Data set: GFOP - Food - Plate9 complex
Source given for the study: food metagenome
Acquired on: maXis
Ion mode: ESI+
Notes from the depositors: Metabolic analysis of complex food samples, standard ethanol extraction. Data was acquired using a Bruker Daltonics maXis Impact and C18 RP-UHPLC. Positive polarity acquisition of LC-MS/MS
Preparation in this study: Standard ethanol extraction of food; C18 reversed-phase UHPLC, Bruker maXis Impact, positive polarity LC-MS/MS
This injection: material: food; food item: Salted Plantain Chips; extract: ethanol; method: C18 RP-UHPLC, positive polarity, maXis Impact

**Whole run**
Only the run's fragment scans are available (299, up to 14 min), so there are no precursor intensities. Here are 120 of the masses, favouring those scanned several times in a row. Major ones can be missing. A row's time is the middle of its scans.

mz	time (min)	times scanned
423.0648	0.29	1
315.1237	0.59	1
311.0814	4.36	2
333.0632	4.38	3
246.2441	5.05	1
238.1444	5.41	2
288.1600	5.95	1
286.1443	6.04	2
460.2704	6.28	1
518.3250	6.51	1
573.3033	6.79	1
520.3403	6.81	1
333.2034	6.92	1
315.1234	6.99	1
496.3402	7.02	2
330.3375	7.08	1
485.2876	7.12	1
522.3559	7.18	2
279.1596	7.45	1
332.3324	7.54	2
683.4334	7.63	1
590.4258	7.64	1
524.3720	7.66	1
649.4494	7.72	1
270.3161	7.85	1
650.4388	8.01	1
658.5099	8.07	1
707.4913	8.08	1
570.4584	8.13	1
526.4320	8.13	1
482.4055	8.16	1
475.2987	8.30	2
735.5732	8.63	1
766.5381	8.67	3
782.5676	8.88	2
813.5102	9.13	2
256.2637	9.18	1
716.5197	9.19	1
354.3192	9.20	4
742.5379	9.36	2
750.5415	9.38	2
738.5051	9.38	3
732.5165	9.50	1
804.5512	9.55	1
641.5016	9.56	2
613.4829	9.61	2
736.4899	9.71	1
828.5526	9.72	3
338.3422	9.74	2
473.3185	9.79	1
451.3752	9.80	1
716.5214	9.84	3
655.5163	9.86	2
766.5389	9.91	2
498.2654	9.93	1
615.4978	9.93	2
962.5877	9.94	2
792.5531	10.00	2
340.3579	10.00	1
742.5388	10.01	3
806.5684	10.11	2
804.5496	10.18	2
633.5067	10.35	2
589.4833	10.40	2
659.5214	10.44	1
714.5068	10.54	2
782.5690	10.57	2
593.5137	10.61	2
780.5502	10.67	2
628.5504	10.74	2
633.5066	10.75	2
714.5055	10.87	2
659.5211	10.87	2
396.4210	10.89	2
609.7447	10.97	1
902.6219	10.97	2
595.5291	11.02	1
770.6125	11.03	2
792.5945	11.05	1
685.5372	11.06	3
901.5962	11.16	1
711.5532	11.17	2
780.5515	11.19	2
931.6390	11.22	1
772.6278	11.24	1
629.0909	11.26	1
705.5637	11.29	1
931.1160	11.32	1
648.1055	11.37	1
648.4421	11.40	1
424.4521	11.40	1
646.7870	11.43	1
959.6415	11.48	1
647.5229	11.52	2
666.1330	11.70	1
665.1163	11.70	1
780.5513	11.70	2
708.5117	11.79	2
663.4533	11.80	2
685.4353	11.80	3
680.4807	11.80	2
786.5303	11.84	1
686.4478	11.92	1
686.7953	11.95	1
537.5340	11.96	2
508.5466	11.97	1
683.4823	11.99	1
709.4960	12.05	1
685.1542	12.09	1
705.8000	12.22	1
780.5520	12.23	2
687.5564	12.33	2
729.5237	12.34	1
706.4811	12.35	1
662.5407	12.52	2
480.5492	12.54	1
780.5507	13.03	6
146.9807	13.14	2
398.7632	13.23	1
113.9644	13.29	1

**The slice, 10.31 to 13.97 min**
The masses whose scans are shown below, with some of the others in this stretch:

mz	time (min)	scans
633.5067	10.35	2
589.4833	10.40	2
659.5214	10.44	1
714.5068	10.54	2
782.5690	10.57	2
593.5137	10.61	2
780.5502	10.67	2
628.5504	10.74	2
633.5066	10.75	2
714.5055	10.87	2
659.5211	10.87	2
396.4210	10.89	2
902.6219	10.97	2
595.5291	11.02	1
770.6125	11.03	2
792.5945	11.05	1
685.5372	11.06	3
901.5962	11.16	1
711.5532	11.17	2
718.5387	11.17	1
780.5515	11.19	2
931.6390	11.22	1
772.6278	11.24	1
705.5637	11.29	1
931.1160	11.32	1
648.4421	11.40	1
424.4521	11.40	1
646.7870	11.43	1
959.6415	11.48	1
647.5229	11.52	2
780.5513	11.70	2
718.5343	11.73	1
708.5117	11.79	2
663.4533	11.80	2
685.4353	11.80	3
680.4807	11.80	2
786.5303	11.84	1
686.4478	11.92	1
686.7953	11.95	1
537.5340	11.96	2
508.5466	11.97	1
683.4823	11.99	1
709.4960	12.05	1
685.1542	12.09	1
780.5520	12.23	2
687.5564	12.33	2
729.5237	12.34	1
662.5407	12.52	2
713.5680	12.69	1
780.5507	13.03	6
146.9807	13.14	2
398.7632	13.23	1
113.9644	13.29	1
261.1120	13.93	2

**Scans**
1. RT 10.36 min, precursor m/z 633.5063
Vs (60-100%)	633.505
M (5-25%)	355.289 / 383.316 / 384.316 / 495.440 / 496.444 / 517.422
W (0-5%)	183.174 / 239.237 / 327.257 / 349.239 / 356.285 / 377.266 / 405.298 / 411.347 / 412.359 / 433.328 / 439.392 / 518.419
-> Ion C37H70NaO6+, likely [M+Na]+ of C37H70O6; structure open. Estimated probability 0.97. Class: Glycerolipids.
Assigned peaks:
633.505 precursor
517.422 C31H58NaO4+
439.392 C29H52NaO+
433.328 C25H46NaO4+
405.298 C23H42NaO4+
377.266 C21H38NaO4+
239.237 C16H31O+

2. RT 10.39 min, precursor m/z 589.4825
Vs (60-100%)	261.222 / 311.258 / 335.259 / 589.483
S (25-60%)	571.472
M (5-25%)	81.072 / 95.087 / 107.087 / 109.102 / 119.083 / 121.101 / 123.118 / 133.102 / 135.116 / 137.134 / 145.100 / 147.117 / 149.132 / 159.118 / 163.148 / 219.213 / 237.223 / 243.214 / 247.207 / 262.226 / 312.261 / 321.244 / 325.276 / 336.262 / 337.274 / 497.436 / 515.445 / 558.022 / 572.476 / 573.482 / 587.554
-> Ion C37H65O5+, likely [M+H]+ of C37H64O5; structure open. Estimated probability 0.99.
Assigned peaks:
589.483 precursor
571.472 C37H63O4+ (loss of H2O)
515.445 C34H59O3+ (loss of C3H6O2)
497.436 C34H57O2+ (loss of C3H8O3)
337.274 C21H37O3+
335.259 C21H35O3+
325.276 C20H37O3+
321.244 C20H33O3+
311.258 C19H35O3+
261.222 C18H29O+
247.207 C17H27O+
237.223 C16H29O+
163.148 C12H19+
159.118 C12H15+
149.132 C11H17+
147.117 C11H15+
137.134 C10H17+
133.102 C10H13+
123.118 C9H15+
121.101 C9H13+
109.102 C8H13+

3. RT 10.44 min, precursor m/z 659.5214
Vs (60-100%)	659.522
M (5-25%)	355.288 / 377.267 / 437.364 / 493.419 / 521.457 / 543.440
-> Ion C39H72NaO6+, likely [M+Na]+ of C39H72O6; structure open. Estimated probability 0.95. Class: Glycerolipids.
Assigned peaks:
659.522 precursor
543.440 C33H60NaO4+
377.267 C21H38NaO4+

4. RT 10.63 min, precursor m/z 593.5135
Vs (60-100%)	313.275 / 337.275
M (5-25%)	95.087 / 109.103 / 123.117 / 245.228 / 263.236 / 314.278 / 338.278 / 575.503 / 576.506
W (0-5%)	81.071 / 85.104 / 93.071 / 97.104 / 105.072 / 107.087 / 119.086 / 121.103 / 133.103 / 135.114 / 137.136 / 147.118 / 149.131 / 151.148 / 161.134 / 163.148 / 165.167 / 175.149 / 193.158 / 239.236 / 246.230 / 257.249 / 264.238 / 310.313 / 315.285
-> Ion C37H69O5+, likely [M+H]+ of C37H68O5; structure open. Estimated probability 1.00. Class: Glycerolipids.
Assigned peaks:
575.503 C37H67O4+ (loss of H2O)
337.275 C21H37O3+
313.275 C19H37O3+
263.236 C18H31O+
257.249 C16H33O2+
245.228 C18H29+
175.149 C13H19+
161.134 C12H17+
123.117 C9H15+
95.087 C7H11+

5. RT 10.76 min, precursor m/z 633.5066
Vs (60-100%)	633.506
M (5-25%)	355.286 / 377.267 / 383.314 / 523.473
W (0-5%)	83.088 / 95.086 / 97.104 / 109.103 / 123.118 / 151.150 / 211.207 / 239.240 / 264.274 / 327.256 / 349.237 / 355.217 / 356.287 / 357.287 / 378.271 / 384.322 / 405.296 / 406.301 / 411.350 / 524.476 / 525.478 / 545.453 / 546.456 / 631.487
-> Ion C37H70NaO6+, likely [M+Na]+ of C37H70O6; structure open. Estimated probability 0.99. Class: Glycerolipids.
Assigned peaks:
633.506 precursor
545.453 C33H62NaO4+ (loss of C4H8O2)
411.350 C25H47O4+
383.314 C21H44NaO4+
377.267 C21H38NaO4+
355.286 C21H39O4+
349.237 C19H34NaO4+
327.256 C19H35O4+
211.207 C14H27O+
95.086 C7H11+

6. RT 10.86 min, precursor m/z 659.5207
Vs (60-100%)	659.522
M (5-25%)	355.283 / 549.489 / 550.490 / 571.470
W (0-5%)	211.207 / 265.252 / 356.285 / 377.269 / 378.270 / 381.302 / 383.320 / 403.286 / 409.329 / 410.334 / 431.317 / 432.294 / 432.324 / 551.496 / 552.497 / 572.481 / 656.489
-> Tentative composition C39H72NaO6+.
Assigned peaks:
659.522 precursor
571.470 C35H64NaO4+ (loss of C4H8O2)
431.317 C25H44NaO4+
409.329 C23H46NaO4+
403.286 C23H40NaO4+
381.302 C23H41O4+
355.283 C19H40NaO4+
211.207 C14H27O+

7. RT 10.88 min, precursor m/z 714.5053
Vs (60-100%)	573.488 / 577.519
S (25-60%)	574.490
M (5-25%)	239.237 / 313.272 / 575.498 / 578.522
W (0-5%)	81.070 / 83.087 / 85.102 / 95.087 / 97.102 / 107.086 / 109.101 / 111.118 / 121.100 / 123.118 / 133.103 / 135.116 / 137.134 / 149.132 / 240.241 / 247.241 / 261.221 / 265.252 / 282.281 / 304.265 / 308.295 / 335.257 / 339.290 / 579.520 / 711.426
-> [M+H]+ of PE 34:3, C39H72NO8P (rule-based lipid annotation).
Assigned peaks:
577.519 C37H69O4+
573.488 C37H65O4+
239.237 C16H31O+
109.101 C8H13+

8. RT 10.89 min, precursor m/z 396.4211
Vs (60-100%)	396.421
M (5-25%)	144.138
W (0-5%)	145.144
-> The ion is C26H54NO+. Estimated probability 0.92.
Candidates for C26H53NO [M+H]+, with the chance of each:
N-octadecyloctanamide, CCCCCCCCCCCCCCCCCCNC(=O)CCCCCCC 0.13
CCCCCCCCCCCCCCCCCCNC(=O)C(CCC)CCC (in silico) 0.04
something else 0.83
Assigned peaks:
396.421 precursor
144.138 C8H18NO+

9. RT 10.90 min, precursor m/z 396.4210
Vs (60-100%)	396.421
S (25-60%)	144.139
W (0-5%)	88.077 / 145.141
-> The ion is C26H54NO+. Estimated probability 0.92.
Candidates for C26H53NO [M+H]+, with the chance of each:
N-octadecyloctanamide, CCCCCCCCCCCCCCCCCCNC(=O)CCCCCCC 0.13
CCCCCCCCCCCCCCCCCCNC(=O)C(CCC)CCC (in silico) 0.04
something else 0.83
Assigned peaks:
396.421 precursor
144.139 C8H18NO+

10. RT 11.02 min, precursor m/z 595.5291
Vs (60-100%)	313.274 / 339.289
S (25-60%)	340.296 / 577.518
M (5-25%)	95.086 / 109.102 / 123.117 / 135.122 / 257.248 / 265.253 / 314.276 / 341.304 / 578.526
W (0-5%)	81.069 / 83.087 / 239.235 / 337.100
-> Tentative composition C37H71O5+.
Assigned peaks:
577.518 C37H69O4+ (loss of H2O)
341.304 C21H41O3+
339.289 C21H39O3+
313.274 C19H37O3+
265.253 C18H33O+
257.248 C16H33O2+
123.117 C9H15+
109.102 C8H13+
95.086 C7H11+
83.087 C6H11+
81.069 C6H9+

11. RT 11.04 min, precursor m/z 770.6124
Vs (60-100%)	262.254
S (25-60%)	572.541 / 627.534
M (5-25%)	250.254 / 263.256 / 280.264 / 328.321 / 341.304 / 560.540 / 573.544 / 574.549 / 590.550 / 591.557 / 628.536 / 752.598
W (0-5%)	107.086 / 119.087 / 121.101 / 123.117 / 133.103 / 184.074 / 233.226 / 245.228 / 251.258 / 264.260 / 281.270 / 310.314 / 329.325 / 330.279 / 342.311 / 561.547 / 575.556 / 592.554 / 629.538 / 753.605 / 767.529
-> [M+H]+ of HexCer 38:2;O3, C44H83NO9. Estimated probability 0.97.
Assigned peaks:
627.534 C41H71O4+
590.550 C38H72NO3+
572.541 C38H70NO2+
560.540 C37H70NO2+
341.304 C21H41O3+
328.321 C20H42NO2+
280.264 C18H34NO+
262.254 C18H32N+
250.254 C17H32N+
245.228 C18H29+

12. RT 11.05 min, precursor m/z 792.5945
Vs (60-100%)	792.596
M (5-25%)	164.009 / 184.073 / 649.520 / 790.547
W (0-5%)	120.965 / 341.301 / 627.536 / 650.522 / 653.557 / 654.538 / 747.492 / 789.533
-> Comes out with scan 11, and together they fit one molecule, C44H83NO9, as [M+H]+ there and [M+Na]+ here. Going by this scan only: Lipid: PC O-38:6 (C46H82NO7P, [M+H]+). Sum composition; the individual chains are not resolved.
Assigned peaks:
792.596 precursor
653.557 C43H73O4+
627.536 C41H71O4+
184.073 C5H15NO4P+

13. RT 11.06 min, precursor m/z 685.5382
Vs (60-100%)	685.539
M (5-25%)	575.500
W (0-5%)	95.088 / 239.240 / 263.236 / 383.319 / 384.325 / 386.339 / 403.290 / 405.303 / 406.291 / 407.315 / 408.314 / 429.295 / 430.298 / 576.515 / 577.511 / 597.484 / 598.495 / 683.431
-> Tentative composition C41H74NaO6+. This spectrum alone may not be enough to confirm it. Estimated probability 0.51.
Assigned peaks:
685.539 precursor
576.515 C37H68O4+•
575.500 C35H68NaO4+
405.303 C25H41O4+
383.319 C23H43O4+

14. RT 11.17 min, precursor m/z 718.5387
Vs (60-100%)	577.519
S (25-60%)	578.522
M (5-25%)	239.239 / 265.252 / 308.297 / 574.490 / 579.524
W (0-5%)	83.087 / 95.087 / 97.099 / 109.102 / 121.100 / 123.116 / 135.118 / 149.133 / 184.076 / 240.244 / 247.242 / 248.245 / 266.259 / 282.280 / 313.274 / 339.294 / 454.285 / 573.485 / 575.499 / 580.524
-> [M+H]+ of PE 34:1, C39H76NO8P (rule-based lipid annotation).
Assigned peaks:
577.519 C37H69O4+
308.297 C20H38NO+
239.239 C16H31O+
95.087 C7H11+

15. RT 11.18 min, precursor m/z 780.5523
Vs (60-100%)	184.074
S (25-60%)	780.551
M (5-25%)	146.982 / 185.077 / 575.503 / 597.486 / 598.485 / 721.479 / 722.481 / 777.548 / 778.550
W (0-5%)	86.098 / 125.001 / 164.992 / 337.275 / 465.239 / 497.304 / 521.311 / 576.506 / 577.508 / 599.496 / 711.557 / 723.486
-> Tentative composition C42H80NNaO8P+. Estimated probability 0.62. Class: Glycerophospholipids.
Assigned peaks:
780.551 precursor
721.479 C39H71NaO8P+ (loss of C3H9N)
146.982 C2H5NaO4P+

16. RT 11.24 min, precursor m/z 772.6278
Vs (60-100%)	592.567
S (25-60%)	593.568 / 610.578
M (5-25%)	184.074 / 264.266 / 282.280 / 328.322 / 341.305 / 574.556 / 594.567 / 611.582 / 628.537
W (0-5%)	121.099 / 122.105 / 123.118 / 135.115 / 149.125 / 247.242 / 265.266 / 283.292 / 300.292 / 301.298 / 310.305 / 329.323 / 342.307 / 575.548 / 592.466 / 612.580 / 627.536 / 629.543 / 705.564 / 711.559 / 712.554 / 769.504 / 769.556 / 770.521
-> The ion is C44H86NO9+. Estimated probability 0.99. Class: Sphingolipids.
Assigned peaks:
610.578 C38H76NO4+
592.567 C38H74NO3+
574.556 C38H72NO2+
341.305 C21H41O3+
328.322 C20H42NO2+
282.280 C18H36NO+
247.242 C18H31+

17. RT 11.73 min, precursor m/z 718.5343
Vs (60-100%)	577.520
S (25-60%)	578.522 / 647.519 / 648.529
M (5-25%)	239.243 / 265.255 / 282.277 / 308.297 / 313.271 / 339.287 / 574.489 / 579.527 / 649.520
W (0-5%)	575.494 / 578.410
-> The ion is C39H77NO8P+. Estimated probability 1.00. Class: Glycerophospholipids.
Assigned peaks:
649.520 C36H74O7P+ (loss of C3H3NO)
577.520 C37H69O4+
308.297 C20H38NO+
265.255 C18H33O+

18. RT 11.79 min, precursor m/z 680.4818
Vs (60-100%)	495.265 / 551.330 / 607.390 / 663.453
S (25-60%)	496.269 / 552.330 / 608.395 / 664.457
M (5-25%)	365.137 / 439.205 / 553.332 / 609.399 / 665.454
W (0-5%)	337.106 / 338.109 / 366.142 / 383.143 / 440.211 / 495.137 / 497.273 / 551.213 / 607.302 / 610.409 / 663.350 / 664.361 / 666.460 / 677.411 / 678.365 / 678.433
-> Likely Tris(2,4-di-tert-butylphenyl)phosphate, CC(C)(C)c1ccc(OP(=O)(Oc2ccc(C(C)(C)C)cc2C(C)(C)C)Oc2ccc(C(C)(C)C)cc2C(C)(C)C)c(C(C)(C)C)c1 (C42H63O4P, [M+NH4]+). Estimated probability 0.80. Class: Organic phosphoric acids and derivatives.
Candidates for C42H63O4P [M+NH4]+, with the chance of each:
Tris(2,4-di-tert-butylphenyl)phosphate, CC(C)(C)c1ccc(OP(=O)(Oc2ccc(C(C)(C)C)cc2C(C)(C)C)Oc2ccc(C(C)(C)C)cc2C(C)(C)C)c(C(C)(C)C)c1 0.80
something else 0.20
Assigned peaks:
663.453 C42H64O4P+ (loss of NH3)
607.390 C38H56O4P+ (loss of C4H11N)
551.330 C34H48O4P+
495.265 C30H40O4P+
439.205 C26H32O4P+

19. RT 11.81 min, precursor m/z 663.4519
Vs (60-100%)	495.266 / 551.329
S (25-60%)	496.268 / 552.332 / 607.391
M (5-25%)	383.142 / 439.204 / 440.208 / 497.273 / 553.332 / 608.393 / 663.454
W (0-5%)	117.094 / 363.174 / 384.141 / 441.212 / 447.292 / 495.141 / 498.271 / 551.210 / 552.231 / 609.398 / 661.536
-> Appears at about the same time as scan 18, and the two masses fit one molecule, C42H63O4P, as [M+NH4]+ there and [M+H]+ here. Putatively Tris(2,4-di-tert-butylphenyl)phosphate (C42H63O4P, [M+H]+): CC(C)(C)c1ccc(OP(=O)(Oc2ccc(C(C)(C)C)cc2C(C)(C)C)Oc2ccc(C(C)(C)C)cc2C(C)(C)C)c(C(C)(C)C)c1 No standard was run, so an isomer is possible.
Assigned peaks:
663.454 precursor
607.391 C38H56O4P+ (loss of C4H8)
551.329 C34H48O4P+
495.266 C30H40O4P+
439.204 C26H32O4P+
383.142 C22H24O4P+

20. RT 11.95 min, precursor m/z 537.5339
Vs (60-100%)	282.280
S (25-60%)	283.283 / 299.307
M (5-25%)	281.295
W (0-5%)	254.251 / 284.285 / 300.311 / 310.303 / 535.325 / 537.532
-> [M+H]+ of C34H68N2O2; a weak lead is N-[2-(hexadecanoylamino)ethyl]hexadecanamide, CCCCCCCCCCCCCCCC(=O)NCCNC(=O)CCCCCCCCCCCCCCC or something close to it. Estimated probability 0.68. Class: Fatty Acyls.
Assigned peaks:
537.532 precursor
299.307 C18H39N2O+
282.280 C18H36NO+
281.295 C18H37N2+

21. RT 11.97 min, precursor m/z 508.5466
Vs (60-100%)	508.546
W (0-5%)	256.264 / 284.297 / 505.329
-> Ion C34H70NO+, likely [M+H]+ of C34H69NO; structure open. Estimated probability 0.94.
Candidates for C34H69NO [M+H]+, with the chance of each:
N-octadecylhexadecanamide, CCCCCCCCCCCCCCCCCCNC(=O)CCCCCCCCCCCCCCC 0.46
something else 0.54
Assigned peaks:
508.546 precursor
284.297 C18H38NO+
256.264 C16H34NO+

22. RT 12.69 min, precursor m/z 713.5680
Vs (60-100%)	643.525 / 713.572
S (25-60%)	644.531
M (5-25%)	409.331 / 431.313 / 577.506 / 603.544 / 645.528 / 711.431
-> Formula candidates: C40H77N2O8+, score 0.18. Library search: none.

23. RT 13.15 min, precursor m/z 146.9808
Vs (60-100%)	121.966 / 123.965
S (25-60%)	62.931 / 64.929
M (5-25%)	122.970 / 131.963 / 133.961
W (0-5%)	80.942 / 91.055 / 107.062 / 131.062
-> Reads as inorganic or metal-containing ion. Estimated probability 0.80.

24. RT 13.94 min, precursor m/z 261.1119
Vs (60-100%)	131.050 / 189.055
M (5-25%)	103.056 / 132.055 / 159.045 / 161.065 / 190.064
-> Ion C15H17O4+, likely [M+H]+ of C15H16O4; structure open. Estimated probability 0.74. Class: Coumarins and derivatives.
Candidates, with the chance of each:
Meranzin, COc1ccc2ccc(=O)oc2c1CC(O)C(C)(C)O as [M+H-H2O]+ 0.13
Isomeranzin, COc1ccc2ccc(=O)oc2c1CC(=O)C(C)C as [M+H]+ 0.09
Meranzin, COc1ccc2ccc(=O)oc2c1CC1OC1(C)C as [M+H]+ 0.08
something else 0.70
Assigned peaks:
189.055 C11H9O3+ (loss of C4H8O)
159.045 C10H7O2+
131.050 C9H7O+

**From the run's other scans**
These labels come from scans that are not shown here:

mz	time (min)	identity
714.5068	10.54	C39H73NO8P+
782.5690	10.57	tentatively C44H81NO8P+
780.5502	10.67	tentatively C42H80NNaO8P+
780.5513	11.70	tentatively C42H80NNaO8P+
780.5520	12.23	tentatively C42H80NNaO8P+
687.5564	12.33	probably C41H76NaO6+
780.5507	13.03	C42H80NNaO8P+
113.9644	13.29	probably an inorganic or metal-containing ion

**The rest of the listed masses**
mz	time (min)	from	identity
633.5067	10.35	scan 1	probably C37H70O6 [M+Na]+
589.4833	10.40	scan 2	probably C37H64O5 [M+H]+
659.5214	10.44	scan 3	probably C39H72O6 [M+Na]+
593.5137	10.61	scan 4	probably C37H68O5 [M+H]+
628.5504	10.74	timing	probably [M+NH4]+ of the molecule that gives 633.5066 (C37H70O6)
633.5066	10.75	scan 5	probably C37H70O6 [M+Na]+
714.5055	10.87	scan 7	PE 34:3, C39H72NO8P [M+H]+
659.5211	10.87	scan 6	tentatively C39H72NaO6+
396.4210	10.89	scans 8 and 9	C26H54NO+
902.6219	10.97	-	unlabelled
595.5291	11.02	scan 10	tentatively C37H71O5+
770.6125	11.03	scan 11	HexCer 38:2;O3, C44H83NO9 [M+H]+
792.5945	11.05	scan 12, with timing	PC O-38:6, C46H82NO7P [M+H]+, though it may just be [M+Na]+ of the molecule that gives 770.6125 (HexCer 38:2;O3)
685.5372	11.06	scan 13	tentatively C41H74NaO6+
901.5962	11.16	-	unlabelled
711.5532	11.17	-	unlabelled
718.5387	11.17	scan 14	PE 34:1, C39H76NO8P [M+H]+
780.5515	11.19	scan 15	tentatively C42H80NNaO8P+
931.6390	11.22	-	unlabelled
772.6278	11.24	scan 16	C44H86NO9+
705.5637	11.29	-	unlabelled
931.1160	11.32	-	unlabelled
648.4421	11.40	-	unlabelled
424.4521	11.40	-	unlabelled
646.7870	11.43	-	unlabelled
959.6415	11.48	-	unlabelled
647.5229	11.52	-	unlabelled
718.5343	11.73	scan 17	C39H77NO8P+
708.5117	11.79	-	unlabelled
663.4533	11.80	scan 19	putatively Tris(2,4-di-tert-butylphenyl)phosphate, C42H63O4P [M+H]+, usually a lab contaminant
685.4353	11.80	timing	probably [M+Na]+ of the molecule that gives 663.4533 (putatively Tris(2,4-di-tert-butylphenyl)phosphate), usually a lab contaminant
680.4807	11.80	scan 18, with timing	probably [M+NH4]+ of the molecule that gives 663.4533 (putatively Tris(2,4-di-tert-butylphenyl)phosphate), usually a lab contaminant
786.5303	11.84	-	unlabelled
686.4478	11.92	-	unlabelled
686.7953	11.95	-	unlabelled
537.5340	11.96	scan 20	tentatively N-[2-(hexadecanoylamino)ethyl]hexadecanamide or an isomer, C34H68N2O2 [M+H]+, usually a lab contaminant
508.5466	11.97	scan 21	probably C34H69NO [M+H]+
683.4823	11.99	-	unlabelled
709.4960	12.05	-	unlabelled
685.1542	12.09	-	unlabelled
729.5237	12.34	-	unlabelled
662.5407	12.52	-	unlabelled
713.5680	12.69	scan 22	unlabelled
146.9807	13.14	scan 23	probably an inorganic or metal-containing ion
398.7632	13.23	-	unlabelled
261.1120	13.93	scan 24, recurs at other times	probably C15H16O4 [M+H]+ (perhaps background, or a peak's tail)

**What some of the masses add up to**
- At 10.75 min, 2 masses probably come from one molecule, C37H70O6: 633.5066 [M+Na]+ and 628.5504 [M+NH4]+.
- At 11.80 min, 3 masses probably come from one molecule, putatively Tris(2,4-di-tert-butylphenyl)phosphate (C42H63O4P), usually a lab contaminant: 663.4533 [M+H]+, 685.4353 [M+Na]+ and 680.4807 [M+NH4]+.